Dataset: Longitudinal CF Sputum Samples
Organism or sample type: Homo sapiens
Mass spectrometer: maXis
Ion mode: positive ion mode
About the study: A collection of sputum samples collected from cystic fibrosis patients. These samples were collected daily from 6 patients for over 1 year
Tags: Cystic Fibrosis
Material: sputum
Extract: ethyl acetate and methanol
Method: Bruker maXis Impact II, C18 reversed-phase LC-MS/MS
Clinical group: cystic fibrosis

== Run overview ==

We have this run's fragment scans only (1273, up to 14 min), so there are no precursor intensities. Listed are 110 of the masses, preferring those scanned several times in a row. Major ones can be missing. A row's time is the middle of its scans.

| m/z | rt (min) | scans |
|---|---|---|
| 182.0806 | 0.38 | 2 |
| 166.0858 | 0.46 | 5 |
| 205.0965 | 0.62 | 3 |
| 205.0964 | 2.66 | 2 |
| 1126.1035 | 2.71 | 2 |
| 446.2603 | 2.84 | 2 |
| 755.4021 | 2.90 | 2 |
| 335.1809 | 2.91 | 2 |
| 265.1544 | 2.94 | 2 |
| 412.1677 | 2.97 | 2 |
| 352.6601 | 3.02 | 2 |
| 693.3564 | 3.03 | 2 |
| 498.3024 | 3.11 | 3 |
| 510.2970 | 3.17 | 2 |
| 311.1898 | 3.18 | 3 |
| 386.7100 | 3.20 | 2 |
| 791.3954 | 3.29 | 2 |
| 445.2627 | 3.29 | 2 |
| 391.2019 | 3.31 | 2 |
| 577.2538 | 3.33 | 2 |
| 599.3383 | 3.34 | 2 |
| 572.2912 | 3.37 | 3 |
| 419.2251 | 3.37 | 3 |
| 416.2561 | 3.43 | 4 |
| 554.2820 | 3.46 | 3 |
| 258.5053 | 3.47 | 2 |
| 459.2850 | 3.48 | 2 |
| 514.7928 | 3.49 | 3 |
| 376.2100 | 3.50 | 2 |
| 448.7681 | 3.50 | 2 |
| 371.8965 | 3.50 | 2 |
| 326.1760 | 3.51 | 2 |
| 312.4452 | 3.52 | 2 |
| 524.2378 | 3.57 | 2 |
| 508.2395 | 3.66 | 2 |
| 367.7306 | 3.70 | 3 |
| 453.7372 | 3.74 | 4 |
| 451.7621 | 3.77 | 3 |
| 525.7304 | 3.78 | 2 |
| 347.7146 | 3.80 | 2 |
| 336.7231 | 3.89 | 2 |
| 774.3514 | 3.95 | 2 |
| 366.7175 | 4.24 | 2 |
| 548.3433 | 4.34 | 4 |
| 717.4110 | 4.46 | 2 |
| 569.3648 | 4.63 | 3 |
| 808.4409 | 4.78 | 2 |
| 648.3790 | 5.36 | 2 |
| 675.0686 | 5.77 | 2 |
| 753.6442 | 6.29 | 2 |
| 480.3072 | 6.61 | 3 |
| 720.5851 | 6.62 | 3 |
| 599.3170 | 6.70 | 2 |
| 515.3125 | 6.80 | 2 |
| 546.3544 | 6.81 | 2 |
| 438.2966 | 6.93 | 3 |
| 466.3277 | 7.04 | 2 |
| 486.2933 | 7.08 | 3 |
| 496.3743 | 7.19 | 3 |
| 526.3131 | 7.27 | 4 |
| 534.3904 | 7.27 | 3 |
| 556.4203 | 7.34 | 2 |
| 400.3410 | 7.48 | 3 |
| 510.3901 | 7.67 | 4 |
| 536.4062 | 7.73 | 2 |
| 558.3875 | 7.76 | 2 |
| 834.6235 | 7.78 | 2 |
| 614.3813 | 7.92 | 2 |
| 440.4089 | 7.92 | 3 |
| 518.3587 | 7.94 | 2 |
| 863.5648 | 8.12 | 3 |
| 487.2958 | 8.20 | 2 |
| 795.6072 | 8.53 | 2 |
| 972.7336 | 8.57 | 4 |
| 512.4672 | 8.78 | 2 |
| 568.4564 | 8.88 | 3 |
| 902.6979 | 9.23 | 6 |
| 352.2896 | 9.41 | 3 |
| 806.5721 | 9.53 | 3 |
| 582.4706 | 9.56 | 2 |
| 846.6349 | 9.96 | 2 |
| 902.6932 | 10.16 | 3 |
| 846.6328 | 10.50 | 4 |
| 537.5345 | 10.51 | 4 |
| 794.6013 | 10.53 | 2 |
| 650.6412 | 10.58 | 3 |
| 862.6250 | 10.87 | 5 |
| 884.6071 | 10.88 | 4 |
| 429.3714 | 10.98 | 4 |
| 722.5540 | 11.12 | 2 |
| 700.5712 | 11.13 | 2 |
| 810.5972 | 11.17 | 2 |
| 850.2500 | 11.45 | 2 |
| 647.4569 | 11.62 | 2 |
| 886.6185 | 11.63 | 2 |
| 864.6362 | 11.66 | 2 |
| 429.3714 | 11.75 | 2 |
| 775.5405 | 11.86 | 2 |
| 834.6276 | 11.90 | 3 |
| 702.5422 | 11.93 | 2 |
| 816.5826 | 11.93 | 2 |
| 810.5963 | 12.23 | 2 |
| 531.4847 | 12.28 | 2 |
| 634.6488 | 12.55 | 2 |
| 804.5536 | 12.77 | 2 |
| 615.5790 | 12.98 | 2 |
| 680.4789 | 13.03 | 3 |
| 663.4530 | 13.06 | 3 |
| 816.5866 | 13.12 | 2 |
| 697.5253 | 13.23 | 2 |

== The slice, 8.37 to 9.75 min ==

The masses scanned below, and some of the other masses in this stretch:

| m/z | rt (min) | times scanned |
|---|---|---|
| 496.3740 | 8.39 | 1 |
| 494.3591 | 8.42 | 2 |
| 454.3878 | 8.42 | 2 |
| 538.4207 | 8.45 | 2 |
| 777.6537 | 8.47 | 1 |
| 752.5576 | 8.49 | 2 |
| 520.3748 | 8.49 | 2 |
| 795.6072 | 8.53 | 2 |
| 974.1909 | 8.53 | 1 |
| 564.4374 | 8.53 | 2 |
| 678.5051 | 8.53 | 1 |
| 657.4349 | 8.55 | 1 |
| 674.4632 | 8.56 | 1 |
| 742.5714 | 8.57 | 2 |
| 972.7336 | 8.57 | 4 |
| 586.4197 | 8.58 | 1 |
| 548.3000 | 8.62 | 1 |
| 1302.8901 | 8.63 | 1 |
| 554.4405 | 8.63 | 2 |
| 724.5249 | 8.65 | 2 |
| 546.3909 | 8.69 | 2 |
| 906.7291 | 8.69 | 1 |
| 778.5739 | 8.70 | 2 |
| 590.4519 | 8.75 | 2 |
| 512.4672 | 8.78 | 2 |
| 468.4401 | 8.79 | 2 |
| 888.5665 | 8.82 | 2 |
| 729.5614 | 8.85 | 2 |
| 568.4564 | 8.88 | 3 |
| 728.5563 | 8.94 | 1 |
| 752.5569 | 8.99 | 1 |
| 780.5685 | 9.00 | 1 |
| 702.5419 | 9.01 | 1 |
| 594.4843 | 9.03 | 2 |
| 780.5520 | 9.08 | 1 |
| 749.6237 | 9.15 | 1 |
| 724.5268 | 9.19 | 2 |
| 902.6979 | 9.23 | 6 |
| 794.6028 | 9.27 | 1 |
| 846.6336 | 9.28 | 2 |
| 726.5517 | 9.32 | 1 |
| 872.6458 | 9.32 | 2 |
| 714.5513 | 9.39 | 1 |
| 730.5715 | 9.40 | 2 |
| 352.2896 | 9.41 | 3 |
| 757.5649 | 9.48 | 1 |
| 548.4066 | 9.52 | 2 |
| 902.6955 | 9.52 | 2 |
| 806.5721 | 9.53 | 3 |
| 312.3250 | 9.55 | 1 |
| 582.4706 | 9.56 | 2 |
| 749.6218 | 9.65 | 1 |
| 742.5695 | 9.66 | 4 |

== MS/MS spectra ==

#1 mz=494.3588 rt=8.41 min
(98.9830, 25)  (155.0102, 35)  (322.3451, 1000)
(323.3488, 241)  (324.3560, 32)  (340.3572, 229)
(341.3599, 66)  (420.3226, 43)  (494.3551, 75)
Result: C25H52NO6P, seen as [M+H]+: LPE O-20:1. Class: ether lysophosphatidylethanolamine.
Peak formulas, by exact mass: 155.0102: C3H8O5P+ | 322.3451: C22H44N+ | 340.3572: C22H46NO+ | 420.3226: C22H47NO4P+ (C3H6O2 lost) | 494.3551: C25H53NO6P+ (precursor)

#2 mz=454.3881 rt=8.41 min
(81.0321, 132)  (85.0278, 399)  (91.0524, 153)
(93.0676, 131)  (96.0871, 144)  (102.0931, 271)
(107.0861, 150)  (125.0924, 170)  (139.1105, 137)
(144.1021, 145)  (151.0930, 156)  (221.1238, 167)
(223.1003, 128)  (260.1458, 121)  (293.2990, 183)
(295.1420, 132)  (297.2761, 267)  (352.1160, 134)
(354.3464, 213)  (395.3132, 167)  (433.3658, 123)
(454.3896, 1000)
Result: [M+H]+ of CAR 20:1, C27H51NO4 (rule-based lipid annotation). Double-bond position and branching are not determined.
Peak formulas, by exact mass: 85.0278: C4H5O2+ | 107.0861: C8H11+ | 139.1105: C9H15O+ | 144.1021: C7H14NO2+ | 297.2761: C19H37O2+ | 395.3132: C24H43O4+ (C3H9N lost) | 454.3896: C27H52NO4+ (precursor)

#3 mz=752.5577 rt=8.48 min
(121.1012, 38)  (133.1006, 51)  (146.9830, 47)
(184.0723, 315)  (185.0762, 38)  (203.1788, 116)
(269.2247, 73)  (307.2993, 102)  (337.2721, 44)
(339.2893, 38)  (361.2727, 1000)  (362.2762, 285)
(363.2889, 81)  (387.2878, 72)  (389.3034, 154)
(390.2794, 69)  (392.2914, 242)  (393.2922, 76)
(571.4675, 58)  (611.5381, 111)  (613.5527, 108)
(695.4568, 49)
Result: Composition C43H79NO7P+; not identified further. Estimated probability 0.99. Likely class: Glycerophospholipids.
Peak formulas, by exact mass: 133.1006: C10H13+ | 146.9830: C4H4O4P+ | 203.1788: C15H23+ | 269.2247: C20H29+ | 307.2993: C21H39O+ | 337.2721: C21H37O3+ | 361.2727: C23H37O3+ | 363.2889: C23H39O3+ | 387.2878: C25H39O3+ | 389.3034: C25H41O3+ | 390.2794: C27H36NO+ | 571.4675: C37H63O4+ | 611.5381: C41H71O3+ | 613.5527: C41H73O3+

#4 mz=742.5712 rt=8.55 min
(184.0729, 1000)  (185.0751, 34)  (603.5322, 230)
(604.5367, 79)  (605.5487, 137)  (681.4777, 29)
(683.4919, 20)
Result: [M+H]+ of PC O-34:3, C42H80NO7P (rule-based lipid annotation).
Peak formulas, by exact mass: 603.5322: C39H71O4+ | 605.5487: C39H73O4+

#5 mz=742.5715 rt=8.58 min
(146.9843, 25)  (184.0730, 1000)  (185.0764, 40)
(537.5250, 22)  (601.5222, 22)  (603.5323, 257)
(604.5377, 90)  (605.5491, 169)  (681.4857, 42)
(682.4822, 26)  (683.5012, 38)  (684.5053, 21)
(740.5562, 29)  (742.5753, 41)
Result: Likely formula C42H80NO7P ([M+H]+, ion C42H81NO7P+). Estimated probability 0.92. Likely class: Glycerophospholipids.
Peak formulas, by exact mass: 603.5323: C39H71O4+ | 605.5491: C39H73O4+ | 742.5753: C42H81NO7P+ (precursor)

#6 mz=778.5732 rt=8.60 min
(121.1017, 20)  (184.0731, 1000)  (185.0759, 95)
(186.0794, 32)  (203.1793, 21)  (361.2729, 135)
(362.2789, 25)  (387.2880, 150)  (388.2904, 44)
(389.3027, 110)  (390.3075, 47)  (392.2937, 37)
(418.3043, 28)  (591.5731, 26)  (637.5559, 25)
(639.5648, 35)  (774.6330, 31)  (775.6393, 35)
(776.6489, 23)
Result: Composition C45H81NO7P+; not identified further. Estimated probability 0.96. Likely class: Glycerophospholipids.
Peak formulas, by exact mass: 361.2729: C23H37O3+ | 387.2880: C25H39O3+ | 389.3027: C25H41O3+

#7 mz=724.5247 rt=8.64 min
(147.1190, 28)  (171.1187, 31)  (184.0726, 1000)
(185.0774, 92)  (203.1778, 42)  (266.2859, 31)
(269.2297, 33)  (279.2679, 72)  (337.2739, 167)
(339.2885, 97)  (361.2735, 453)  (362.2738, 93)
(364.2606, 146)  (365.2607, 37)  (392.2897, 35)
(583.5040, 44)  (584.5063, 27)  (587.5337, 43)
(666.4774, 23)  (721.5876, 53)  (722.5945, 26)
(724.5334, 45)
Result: Composition C41H75NO7P+; not identified further. Estimated probability 0.94. Likely class: Glycerophospholipids.
Peak formulas, by exact mass: 203.1778: C15H23+ | 279.2679: C19H35O+ | 337.2739: C21H37O3+ | 339.2885: C21H39O3+ | 361.2735: C23H37O3+ | 583.5040: C39H67O3+ | 724.5334: C41H75NO7P+ (precursor)

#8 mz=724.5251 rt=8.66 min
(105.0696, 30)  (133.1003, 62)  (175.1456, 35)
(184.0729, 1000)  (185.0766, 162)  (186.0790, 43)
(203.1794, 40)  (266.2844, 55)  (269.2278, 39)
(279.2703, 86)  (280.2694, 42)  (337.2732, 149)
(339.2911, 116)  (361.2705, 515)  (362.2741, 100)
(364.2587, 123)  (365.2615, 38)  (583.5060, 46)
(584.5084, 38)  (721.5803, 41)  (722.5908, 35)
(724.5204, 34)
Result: Composition C41H75NO7P+; not identified further. Estimated probability 0.94. Likely class: Glycerophospholipids.
Peak formulas, by exact mass: 133.1003: C10H13+ | 203.1794: C15H23+ | 266.2844: C18H36N+ | 337.2732: C21H37O3+ | 339.2911: C24H37N+• | 361.2705: C23H37O3+ | 364.2587: C18H39NO4P+ | 583.5060: C39H67O3+ | 724.5204: C41H75NO7P+ (precursor)

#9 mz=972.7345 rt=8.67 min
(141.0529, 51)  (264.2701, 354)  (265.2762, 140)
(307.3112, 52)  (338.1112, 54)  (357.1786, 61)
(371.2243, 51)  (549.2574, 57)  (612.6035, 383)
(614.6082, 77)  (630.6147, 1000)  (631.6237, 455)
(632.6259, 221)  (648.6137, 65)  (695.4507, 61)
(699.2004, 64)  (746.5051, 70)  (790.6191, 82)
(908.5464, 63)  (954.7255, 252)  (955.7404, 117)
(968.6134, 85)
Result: Likely formula C54H101NO13 ([M+H]+, ion C54H102NO13+). Estimated probability 0.99. Likely class: Sphingolipids.
Peak formulas, by exact mass: 630.6147: C42H80NO2+ | 746.5051: C39H72NO12+ | 954.7255: C54H100NO12+ (H2O lost)

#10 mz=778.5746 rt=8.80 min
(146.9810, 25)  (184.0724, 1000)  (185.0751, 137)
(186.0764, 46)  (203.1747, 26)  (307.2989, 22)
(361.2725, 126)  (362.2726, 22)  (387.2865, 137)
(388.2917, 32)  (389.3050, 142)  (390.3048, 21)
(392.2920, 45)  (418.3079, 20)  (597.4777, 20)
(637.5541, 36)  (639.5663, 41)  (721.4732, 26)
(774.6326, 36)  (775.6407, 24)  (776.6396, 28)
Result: Likely formula C45H80NO7P ([M+H]+, ion C45H81NO7P+). Estimated probability 0.95. Likely class: Glycerophospholipids.
Peak formulas, by exact mass: 361.2725: C23H37O3+ | 387.2865: C25H39O3+ | 389.3050: C25H41O3+ | 639.5663: C43H75O3+

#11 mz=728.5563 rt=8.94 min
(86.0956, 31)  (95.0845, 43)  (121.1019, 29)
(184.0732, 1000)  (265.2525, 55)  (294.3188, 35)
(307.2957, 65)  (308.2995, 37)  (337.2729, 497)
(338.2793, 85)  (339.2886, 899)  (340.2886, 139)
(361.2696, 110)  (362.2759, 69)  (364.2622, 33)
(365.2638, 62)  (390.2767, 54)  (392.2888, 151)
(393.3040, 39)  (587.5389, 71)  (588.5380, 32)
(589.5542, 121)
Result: Composition C41H79NO7P+; not identified further. Estimated probability 1.00. Likely class: Glycerophospholipids.
Peak formulas, by exact mass: 95.0845: C7H11+ | 265.2525: C18H33O+ | 337.2729: C21H37O3+ | 339.2886: C21H39O3+ | 392.2888: C24H40O4+• | 587.5389: C39H71O3+ | 589.5542: C39H73O3+

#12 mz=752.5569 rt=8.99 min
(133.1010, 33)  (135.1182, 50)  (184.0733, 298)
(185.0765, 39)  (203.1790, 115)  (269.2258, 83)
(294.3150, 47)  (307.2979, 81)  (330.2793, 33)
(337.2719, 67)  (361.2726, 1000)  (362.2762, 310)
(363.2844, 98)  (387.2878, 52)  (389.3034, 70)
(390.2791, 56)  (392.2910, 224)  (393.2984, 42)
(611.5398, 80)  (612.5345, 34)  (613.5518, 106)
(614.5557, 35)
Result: Composition C43H79NO7P+; not identified further. Estimated probability 0.99. Likely class: Glycerophospholipids.
Peak formulas, by exact mass: 203.1790: C15H23+ | 269.2258: C20H29+ | 294.3150: C20H40N+ | 307.2979: C21H39O+ | 337.2719: C21H37O3+ | 361.2726: C23H37O3+ | 387.2878: C25H39O3+ | 389.3034: C25H41O3+ | 390.2791: C27H36NO+ | 392.2910: C20H43NO4P+ | 393.2984: C24H41O4+ | 611.5398: C41H71O3+ | 613.5518: C41H73O3+

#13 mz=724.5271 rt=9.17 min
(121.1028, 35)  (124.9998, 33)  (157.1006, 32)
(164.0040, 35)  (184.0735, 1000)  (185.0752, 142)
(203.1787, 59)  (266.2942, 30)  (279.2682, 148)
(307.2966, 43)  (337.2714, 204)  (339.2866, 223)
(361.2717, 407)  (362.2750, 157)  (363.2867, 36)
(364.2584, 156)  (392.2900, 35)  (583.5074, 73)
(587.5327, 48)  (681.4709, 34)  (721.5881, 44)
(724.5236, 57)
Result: Composition C41H75NO7P+; not identified further. Estimated probability 0.94. Likely class: Glycerophospholipids.
Peak formulas, by exact mass: 203.1787: C15H23+ | 279.2682: C19H35O+ | 337.2714: C21H37O3+ | 339.2866: C21H39O3+ | 361.2717: C23H37O3+ | 364.2584: C18H39NO4P+ | 583.5074: C39H67O3+ | 724.5236: C41H75NO7P+ (precursor)

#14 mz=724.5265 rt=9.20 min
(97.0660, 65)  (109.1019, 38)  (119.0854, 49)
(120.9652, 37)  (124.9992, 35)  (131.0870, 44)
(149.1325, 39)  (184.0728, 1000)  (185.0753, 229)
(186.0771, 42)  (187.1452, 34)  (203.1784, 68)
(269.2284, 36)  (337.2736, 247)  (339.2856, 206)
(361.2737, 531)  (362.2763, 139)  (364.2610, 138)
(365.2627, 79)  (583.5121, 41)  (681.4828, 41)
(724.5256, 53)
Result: Composition C41H75NO7P+; not identified further. Estimated probability 0.94. Likely class: Glycerophospholipids.
Peak formulas, by exact mass: 119.0854: C9H11+ | 203.1784: C15H23+ | 337.2736: C21H37O3+ | 361.2737: C23H37O3+ | 681.4828: C39H70O7P+ (C2H5N lost) | 724.5256: C41H75NO7P+ (precursor)

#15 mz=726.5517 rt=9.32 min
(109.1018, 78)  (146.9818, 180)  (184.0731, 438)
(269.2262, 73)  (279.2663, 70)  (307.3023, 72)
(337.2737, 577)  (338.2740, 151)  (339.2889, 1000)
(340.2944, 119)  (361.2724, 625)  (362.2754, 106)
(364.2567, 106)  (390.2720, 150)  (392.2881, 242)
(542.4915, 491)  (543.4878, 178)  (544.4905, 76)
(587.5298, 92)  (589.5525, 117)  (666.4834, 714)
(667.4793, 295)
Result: Mass differences fit C3H9N to 667.4793. Low-mass fragments fit 109.1018 C8H13+.

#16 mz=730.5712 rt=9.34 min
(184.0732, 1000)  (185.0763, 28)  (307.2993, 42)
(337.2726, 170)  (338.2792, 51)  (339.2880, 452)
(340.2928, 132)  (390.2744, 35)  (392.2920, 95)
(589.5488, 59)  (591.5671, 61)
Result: Composition C41H81NO7P+; not identified further. Estimated probability 1.00. Likely class: Glycerophospholipids.
Peak formulas, by exact mass: 307.2993: C21H39O+ | 337.2726: C21H37O3+ | 338.2792: C17H41NO3P+ | 339.2880: C21H39O3+ | 591.5671: C39H75O3+

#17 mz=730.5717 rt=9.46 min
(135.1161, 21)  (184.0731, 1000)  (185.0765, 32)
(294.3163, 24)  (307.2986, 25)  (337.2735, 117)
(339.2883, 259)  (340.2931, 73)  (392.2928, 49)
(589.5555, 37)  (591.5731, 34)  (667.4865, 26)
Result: Composition C41H81NO7P+; not identified further. Estimated probability 1.00. Likely class: Glycerophospholipids.
Peak formulas, by exact mass: 337.2735: C21H37O3+ | 339.2883: C21H39O3+

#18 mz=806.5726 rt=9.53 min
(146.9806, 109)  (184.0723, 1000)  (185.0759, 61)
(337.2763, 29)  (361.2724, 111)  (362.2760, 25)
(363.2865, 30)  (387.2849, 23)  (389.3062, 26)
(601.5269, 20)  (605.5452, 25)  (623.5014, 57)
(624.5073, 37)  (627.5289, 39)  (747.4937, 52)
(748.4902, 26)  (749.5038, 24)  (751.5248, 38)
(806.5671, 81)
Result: Likely formula C46H80NO8P ([M+H]+, ion C46H81NO8P+). Estimated probability 0.92. Likely class: Glycerophospholipids.
Peak formulas, by exact mass: 361.2724: C23H37O3+ | 747.4937: C43H72O8P+ (C3H9N lost) | 806.5671: C46H81NO8P+ (precursor)

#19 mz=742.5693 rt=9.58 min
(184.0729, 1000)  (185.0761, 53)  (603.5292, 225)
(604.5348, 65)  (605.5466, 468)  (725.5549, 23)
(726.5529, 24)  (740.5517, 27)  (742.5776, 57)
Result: Lipid: PC O-34:3 (C42H80NO7P, [M+H]+). Sum composition; the individual chains are not resolved.
Peak formulas, by exact mass: 603.5292: C39H71O4+ | 605.5466: C39H73O4+ | 742.5776: C42H81NO7P+ (precursor)

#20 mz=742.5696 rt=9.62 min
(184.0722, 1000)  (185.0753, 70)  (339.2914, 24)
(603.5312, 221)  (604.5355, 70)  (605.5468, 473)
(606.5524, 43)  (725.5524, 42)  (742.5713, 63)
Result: ether phosphatidylcholine; PC O-34:3; C42H80NO7P; [M+H]+.
Peak formulas, by exact mass: 603.5312: C39H71O4+ | 605.5468: C39H73O4+ | 742.5713: C42H81NO7P+ (precursor)

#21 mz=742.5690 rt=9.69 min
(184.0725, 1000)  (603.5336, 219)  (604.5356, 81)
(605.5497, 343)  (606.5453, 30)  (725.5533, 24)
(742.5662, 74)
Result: Level 3: PC O-34:3 | C42H80NO7P | [M+H]+.
Peak formulas, by exact mass: 603.5336: C39H71O4+ | 605.5497: C39H73O4+ | 742.5662: C42H81NO7P+ (precursor)

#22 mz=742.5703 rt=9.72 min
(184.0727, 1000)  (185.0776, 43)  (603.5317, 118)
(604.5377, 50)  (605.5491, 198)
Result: Lipid: PC O-34:3 (C42H80NO7P, [M+H]+).
Peak formulas, by exact mass: 603.5317: C39H71O4+ | 605.5491: C39H73O4+

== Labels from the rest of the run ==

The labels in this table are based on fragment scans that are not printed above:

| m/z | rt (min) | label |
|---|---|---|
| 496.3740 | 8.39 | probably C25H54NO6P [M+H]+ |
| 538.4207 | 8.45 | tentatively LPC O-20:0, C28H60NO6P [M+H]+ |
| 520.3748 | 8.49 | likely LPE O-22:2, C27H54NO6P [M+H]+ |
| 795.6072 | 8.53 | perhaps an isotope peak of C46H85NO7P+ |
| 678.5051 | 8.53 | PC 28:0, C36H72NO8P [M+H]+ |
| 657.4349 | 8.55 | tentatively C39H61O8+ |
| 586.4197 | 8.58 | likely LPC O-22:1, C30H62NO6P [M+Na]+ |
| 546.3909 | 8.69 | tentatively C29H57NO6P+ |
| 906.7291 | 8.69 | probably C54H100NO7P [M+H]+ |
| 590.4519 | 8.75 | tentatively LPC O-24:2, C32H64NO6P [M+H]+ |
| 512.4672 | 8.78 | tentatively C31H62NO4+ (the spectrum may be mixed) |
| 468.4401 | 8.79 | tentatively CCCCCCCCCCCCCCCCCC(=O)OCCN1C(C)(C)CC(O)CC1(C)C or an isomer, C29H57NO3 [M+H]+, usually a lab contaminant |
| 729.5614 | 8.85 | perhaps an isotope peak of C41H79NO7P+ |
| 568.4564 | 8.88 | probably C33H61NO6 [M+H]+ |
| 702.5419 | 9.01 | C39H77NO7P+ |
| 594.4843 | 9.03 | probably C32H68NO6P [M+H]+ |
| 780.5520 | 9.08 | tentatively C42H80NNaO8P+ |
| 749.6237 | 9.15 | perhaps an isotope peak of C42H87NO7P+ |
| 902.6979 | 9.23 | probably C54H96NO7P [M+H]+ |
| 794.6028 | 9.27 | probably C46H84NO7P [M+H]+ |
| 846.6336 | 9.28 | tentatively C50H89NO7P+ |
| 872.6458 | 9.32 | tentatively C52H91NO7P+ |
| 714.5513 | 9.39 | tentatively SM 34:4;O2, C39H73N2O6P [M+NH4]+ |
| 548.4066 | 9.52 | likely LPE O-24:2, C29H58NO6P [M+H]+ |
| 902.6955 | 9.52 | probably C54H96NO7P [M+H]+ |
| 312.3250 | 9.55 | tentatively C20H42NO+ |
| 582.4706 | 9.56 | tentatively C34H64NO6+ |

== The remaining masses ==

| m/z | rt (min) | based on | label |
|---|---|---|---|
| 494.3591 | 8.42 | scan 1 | putatively LPE O-20:1, C25H52NO6P [M+H]+ |
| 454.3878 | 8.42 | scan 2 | CAR 20:1, C27H51NO4 [M+H]+ |
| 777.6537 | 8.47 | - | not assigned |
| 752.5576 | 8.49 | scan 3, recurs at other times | C43H79NO7P+ (perhaps background, or a peak's tail) |
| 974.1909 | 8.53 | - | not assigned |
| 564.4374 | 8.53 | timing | probably [M+H]+ of the molecule that gives 586.4197 (likely LPC O-22:1) |
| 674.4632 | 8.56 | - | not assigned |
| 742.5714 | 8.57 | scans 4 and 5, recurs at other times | PC O-34:3, C42H80NO7P [M+H]+ (perhaps background, or a peak's tail) |
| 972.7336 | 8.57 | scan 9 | probably C54H101NO13 [M+H]+ |
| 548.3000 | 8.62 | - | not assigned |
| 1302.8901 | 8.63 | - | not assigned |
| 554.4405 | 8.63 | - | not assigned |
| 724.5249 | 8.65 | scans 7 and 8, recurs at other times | C41H75NO7P+ (perhaps background, or a peak's tail) |
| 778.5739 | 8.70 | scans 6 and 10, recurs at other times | probably C45H80NO7P [M+H]+ (perhaps background, or a peak's tail) |
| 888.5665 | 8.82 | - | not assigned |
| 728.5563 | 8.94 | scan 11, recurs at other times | C41H79NO7P+ (perhaps background, or a peak's tail) |
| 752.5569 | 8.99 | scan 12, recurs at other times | C43H79NO7P+ (perhaps background, or a peak's tail) |
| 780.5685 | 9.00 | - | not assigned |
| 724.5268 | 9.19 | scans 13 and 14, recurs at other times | C41H75NO7P+ (perhaps background, or a peak's tail) |
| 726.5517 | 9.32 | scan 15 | not assigned |
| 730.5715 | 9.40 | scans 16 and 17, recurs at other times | C41H81NO7P+ (perhaps background, or a peak's tail) |
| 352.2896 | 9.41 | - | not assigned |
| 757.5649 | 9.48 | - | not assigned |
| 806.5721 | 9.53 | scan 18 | probably C46H80NO8P [M+H]+ |
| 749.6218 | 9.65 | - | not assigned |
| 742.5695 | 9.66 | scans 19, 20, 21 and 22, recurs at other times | PC O-34:3, C42H80NO7P [M+H]+ (perhaps background, or a peak's tail) |

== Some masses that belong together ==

- At 8.58 min, 2 masses probably come from one molecule, likely LPC O-22:1 (C30H62NO6P): 586.4197 [M+Na]+ and 564.4374 [M+H]+.